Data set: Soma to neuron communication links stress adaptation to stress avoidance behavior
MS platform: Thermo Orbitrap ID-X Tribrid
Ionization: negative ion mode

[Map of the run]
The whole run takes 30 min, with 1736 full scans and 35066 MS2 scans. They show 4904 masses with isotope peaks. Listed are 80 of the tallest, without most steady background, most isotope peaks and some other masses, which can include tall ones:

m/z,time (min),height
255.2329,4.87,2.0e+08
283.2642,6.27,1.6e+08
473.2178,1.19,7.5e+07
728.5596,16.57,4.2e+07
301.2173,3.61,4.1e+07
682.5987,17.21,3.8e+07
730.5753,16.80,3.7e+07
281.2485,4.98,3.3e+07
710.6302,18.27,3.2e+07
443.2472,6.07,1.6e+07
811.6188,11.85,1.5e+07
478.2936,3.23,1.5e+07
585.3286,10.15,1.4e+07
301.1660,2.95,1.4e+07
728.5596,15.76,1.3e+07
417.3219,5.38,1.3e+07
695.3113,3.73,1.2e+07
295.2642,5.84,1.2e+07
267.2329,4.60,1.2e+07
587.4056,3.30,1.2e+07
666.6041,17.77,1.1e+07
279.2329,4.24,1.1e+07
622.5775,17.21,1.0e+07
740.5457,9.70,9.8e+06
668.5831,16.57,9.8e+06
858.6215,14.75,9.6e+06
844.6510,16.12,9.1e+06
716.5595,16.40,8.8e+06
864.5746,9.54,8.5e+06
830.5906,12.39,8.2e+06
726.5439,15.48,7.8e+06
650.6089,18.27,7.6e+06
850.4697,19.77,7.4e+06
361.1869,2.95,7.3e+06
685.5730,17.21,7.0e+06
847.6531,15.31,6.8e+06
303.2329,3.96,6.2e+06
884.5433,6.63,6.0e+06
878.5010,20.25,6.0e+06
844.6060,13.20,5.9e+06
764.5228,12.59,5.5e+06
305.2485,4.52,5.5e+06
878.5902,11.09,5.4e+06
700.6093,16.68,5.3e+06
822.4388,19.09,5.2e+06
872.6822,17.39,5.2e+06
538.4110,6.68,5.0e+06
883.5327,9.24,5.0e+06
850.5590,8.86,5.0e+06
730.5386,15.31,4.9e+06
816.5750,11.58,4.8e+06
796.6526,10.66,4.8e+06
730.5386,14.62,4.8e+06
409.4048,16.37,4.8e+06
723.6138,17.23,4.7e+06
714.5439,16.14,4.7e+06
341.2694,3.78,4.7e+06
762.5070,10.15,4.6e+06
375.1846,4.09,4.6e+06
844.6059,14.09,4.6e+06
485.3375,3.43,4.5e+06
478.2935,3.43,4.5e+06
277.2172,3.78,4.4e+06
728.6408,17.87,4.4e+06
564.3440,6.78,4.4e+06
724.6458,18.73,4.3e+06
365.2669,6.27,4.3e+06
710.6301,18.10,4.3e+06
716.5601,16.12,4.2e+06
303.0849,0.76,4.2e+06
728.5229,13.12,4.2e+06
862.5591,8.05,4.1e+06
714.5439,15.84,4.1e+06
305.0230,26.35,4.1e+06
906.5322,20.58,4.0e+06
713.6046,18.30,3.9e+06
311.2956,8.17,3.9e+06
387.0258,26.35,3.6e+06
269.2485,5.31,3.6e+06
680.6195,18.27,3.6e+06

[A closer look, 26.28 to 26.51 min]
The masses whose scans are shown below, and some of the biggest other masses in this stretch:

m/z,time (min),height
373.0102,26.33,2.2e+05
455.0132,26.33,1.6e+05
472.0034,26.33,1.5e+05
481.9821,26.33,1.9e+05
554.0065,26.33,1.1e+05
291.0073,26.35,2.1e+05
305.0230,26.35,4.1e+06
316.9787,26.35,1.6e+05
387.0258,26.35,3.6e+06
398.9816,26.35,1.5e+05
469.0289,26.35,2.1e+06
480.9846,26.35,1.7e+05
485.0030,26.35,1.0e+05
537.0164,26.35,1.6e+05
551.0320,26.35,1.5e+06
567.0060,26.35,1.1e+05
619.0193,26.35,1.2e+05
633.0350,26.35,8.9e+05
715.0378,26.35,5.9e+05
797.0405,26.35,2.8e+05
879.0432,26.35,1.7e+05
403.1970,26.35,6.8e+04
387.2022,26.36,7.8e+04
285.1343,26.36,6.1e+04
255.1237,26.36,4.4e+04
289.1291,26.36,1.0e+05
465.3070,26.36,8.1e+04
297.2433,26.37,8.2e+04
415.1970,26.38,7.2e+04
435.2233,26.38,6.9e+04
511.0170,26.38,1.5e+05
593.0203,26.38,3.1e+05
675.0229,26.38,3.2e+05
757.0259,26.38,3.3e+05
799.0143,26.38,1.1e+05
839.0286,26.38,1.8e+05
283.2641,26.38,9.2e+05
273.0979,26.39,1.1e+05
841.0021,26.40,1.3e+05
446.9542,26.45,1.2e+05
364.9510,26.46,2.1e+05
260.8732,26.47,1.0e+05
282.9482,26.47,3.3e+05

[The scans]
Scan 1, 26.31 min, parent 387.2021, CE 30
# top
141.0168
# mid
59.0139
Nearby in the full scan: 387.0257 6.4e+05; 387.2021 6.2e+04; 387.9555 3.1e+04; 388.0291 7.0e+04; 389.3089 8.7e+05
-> Tentative composition C19H31O8-. This ion alone may not settle the call. Some main peaks are unassigned, so the spectrum may be mixed. The spectrum may be mixed.

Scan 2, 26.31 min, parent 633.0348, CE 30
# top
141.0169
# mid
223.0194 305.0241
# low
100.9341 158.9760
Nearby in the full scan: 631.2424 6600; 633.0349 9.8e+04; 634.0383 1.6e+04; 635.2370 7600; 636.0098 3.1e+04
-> Reads as salt cluster ion (C16H24O16Na7-).

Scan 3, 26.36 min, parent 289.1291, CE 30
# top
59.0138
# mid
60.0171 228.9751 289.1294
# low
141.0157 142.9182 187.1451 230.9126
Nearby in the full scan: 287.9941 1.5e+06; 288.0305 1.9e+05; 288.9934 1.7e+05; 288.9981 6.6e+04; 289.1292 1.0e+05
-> Tentative composition C13H21O7-. A better scan would help confirm this. The spectrum may be mixed.
Peak assignments:
  59.0138 C2H3O2-
  289.1294 C13H21O7- (precursor)

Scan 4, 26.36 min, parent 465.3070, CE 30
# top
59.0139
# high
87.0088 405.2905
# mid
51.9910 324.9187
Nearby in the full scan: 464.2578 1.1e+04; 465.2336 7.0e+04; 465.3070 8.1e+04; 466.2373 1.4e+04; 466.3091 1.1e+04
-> Unknown.

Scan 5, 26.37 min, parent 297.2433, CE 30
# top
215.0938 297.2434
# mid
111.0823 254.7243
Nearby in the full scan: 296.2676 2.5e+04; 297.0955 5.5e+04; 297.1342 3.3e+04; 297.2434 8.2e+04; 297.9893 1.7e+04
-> Ion formula C18H33O3-; adduct and structure open. The spectrum may be mixed.

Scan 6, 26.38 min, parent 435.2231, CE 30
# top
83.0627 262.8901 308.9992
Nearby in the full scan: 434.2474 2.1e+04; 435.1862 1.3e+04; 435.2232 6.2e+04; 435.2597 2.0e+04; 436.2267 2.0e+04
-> Ion formula C20H35O10-; adduct and structure open. A better scan would help confirm this. Some main peaks are unassigned, so the spectrum may be mixed.

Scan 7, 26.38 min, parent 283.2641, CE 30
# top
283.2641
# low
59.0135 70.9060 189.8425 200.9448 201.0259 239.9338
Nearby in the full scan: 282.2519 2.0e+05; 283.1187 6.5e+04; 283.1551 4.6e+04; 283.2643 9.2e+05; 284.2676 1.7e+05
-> Ion C18H35O2-, likely [M-H]- of C18H36O2; structure open.

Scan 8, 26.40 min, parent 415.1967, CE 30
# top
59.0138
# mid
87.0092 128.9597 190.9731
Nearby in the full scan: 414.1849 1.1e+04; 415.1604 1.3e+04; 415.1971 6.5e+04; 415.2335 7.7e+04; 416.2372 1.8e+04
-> Ion formula C20H31O9-; adduct and structure open. A better scan would help confirm this. The spectrum may be mixed.
Peak assignments:
  59.0138 C2H3O2-
  87.0092 C3H3O3-

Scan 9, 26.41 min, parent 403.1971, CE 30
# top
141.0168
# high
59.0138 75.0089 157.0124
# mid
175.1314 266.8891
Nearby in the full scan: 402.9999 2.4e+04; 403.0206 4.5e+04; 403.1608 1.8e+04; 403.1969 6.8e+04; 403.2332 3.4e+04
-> Tentative composition C19H31O9-. This ion alone may not settle the call. Some main peaks are unassigned, so the spectrum may be mixed. The spectrum may be mixed.

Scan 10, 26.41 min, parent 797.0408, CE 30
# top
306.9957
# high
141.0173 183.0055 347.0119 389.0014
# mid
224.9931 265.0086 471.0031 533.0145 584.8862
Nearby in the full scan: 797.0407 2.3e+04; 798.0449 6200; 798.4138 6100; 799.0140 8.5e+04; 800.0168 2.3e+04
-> Reads as salt cluster ion (C20H30O20Na9-). A better scan would help confirm this.

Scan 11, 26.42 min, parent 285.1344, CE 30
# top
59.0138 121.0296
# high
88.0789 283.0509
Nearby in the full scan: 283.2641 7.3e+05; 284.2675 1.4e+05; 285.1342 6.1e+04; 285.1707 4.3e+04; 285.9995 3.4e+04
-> Ion formula C14H21O6-; adduct and structure open. A better scan would help confirm this. The spectrum may be mixed.
Peak assignments:
  59.0138 C2H3O2-
  121.0296 C7H5O2-

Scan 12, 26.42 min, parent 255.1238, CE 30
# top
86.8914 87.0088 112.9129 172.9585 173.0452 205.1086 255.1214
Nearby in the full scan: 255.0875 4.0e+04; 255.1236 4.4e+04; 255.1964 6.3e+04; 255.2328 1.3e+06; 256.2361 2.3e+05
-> Tentative composition C13H19O5-. A better scan would help confirm this. The spectrum may be mixed.
Peak assignments:
  87.0088 C3H3O3-
  173.0452 C7H9O5- loss of C6H10
  205.1086 C9H17O5- loss of C4H2
  255.1214 C13H19O5- (precursor)

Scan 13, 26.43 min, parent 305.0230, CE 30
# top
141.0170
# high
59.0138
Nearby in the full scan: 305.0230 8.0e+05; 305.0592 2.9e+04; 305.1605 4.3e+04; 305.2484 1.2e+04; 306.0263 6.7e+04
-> Reads as salt cluster ion (C8H12O8Na3-).

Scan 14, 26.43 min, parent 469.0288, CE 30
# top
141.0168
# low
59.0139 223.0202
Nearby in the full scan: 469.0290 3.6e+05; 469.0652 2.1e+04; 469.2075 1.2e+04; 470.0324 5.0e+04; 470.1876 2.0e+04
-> Reads as salt cluster ion (C12H18O12Na5-).

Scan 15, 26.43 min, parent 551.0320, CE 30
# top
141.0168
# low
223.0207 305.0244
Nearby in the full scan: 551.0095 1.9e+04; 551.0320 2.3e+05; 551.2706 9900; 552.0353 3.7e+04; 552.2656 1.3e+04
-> Reads as salt cluster ion (C14H21O14Na6-).

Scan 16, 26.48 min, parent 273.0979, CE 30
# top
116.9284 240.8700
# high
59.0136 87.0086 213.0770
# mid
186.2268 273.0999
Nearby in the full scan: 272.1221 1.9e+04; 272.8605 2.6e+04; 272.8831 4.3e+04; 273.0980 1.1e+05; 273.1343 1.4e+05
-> Ion formula C12H17O7-; adduct and structure open. A better scan would help confirm this. The spectrum may be mixed.

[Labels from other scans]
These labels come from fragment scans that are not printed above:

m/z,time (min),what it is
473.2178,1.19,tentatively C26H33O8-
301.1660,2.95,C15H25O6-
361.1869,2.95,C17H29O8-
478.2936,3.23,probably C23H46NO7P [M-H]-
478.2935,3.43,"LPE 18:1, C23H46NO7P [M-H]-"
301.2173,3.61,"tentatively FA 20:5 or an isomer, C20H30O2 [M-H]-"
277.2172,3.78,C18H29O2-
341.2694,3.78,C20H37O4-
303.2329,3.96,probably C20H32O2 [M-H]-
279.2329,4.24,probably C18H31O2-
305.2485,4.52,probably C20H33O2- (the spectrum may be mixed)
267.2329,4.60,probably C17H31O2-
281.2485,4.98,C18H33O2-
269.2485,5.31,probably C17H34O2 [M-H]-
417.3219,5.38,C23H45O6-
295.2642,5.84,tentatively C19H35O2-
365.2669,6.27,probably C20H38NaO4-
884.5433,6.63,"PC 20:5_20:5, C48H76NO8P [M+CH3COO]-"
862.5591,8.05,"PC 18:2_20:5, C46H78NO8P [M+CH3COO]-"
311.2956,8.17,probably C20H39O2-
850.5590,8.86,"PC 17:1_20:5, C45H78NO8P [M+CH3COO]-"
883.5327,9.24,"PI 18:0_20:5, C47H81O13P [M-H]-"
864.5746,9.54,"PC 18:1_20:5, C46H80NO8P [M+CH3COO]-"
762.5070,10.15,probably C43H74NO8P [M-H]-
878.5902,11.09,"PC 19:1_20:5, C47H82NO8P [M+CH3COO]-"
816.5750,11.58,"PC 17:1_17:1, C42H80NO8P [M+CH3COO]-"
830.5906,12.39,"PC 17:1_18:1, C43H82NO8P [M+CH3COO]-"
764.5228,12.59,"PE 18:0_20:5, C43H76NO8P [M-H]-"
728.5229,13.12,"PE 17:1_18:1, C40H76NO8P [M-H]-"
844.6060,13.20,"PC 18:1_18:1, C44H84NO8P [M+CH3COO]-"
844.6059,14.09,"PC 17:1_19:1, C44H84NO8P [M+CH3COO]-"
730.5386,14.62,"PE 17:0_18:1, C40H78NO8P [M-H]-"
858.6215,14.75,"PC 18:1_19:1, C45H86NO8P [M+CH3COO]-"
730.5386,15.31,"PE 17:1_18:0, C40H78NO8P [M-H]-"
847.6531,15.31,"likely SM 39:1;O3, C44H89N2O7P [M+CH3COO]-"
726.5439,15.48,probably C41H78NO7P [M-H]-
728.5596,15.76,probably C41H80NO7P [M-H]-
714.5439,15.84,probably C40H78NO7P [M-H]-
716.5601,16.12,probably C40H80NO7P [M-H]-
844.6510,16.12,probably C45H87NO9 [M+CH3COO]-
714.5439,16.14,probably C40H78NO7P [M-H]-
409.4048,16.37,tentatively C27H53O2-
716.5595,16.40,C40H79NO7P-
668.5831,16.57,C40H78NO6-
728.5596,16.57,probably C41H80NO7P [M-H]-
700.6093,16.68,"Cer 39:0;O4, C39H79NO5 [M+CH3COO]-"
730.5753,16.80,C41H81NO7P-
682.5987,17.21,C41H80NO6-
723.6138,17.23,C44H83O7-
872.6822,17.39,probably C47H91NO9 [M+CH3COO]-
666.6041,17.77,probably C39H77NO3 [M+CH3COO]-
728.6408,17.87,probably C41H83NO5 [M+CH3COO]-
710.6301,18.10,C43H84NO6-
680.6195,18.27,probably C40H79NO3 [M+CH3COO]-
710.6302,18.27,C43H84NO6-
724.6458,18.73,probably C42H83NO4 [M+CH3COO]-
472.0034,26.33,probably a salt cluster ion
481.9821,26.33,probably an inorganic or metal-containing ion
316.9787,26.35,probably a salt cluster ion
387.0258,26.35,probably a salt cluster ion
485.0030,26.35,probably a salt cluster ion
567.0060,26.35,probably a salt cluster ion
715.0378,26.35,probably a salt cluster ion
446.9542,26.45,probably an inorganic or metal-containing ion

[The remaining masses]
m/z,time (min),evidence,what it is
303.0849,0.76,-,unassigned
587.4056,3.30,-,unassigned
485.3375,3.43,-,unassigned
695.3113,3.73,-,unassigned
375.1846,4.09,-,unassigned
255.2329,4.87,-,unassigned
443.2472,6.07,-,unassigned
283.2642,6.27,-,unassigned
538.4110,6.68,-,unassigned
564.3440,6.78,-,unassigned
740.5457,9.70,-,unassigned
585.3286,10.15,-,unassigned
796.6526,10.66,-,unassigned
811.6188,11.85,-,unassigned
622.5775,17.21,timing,probably [M-H]- of the molecule that gives 682.5987 (C39H77NO4)
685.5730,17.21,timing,probably [M+NO3]- of the molecule that gives 682.5987 (C39H77NO4)
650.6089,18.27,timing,probably [M-H]- of the molecule that gives 710.6302 (C41H81NO4)
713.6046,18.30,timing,probably [M+NO3]- of the molecule that gives 710.6302 (C41H81NO4)
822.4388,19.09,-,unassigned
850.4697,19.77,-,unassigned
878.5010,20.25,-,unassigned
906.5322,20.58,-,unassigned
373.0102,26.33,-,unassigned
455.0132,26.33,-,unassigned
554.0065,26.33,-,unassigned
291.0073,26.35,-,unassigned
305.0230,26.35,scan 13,probably a salt cluster ion
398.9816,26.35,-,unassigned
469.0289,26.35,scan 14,probably a salt cluster ion
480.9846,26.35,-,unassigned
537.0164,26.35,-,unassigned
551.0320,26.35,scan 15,probably a salt cluster ion
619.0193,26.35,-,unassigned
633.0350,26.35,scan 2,probably a salt cluster ion
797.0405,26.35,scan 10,probably a salt cluster ion
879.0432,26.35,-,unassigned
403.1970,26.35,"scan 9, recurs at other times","tentatively C19H31O9- (the spectrum may be mixed) (perhaps background, or a peak's tail)"
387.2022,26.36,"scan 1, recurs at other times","tentatively C19H31O8- (the spectrum may be mixed) (perhaps background, or a peak's tail)"
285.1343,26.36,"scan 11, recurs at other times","probably C14H21O6- (the spectrum may be mixed) (perhaps background, or a peak's tail)"
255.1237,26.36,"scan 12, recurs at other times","tentatively C13H19O5- (the spectrum may be mixed) (perhaps background, or a peak's tail)"
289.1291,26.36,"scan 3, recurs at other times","tentatively C13H21O7- (the spectrum may be mixed) (perhaps background, or a peak's tail)"
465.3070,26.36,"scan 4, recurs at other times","unassigned (perhaps background, or a peak's tail)"
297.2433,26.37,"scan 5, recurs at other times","probably C18H33O3- (the spectrum may be mixed) (perhaps background, or a peak's tail)"
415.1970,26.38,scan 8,probably C20H31O9- (the spectrum may be mixed)
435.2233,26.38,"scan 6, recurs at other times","probably C20H35O10- (the spectrum may be mixed) (perhaps background, or a peak's tail)"
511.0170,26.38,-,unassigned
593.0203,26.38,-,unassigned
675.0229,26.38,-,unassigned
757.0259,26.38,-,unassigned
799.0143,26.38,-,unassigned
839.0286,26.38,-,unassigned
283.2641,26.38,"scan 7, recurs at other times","probably C18H36O2 [M-H]- (perhaps background, or a peak's tail)"
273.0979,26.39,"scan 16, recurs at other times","probably C12H17O7- (the spectrum may be mixed) (perhaps background, or a peak's tail)"
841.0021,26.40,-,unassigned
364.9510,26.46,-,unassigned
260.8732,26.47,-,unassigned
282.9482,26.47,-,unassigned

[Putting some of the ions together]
- At 17.21 min, 3 masses probably come from one molecule, C39H77NO4: 682.5987 [M+CH3COO]-, 622.5775 [M-H]- and 685.5730 [M+NO3]-.
- At 18.27 min, 3 masses probably come from one molecule, C41H81NO4: 710.6302 [M+CH3COO]-, 650.6089 [M-H]- and 713.6046 [M+NO3]-.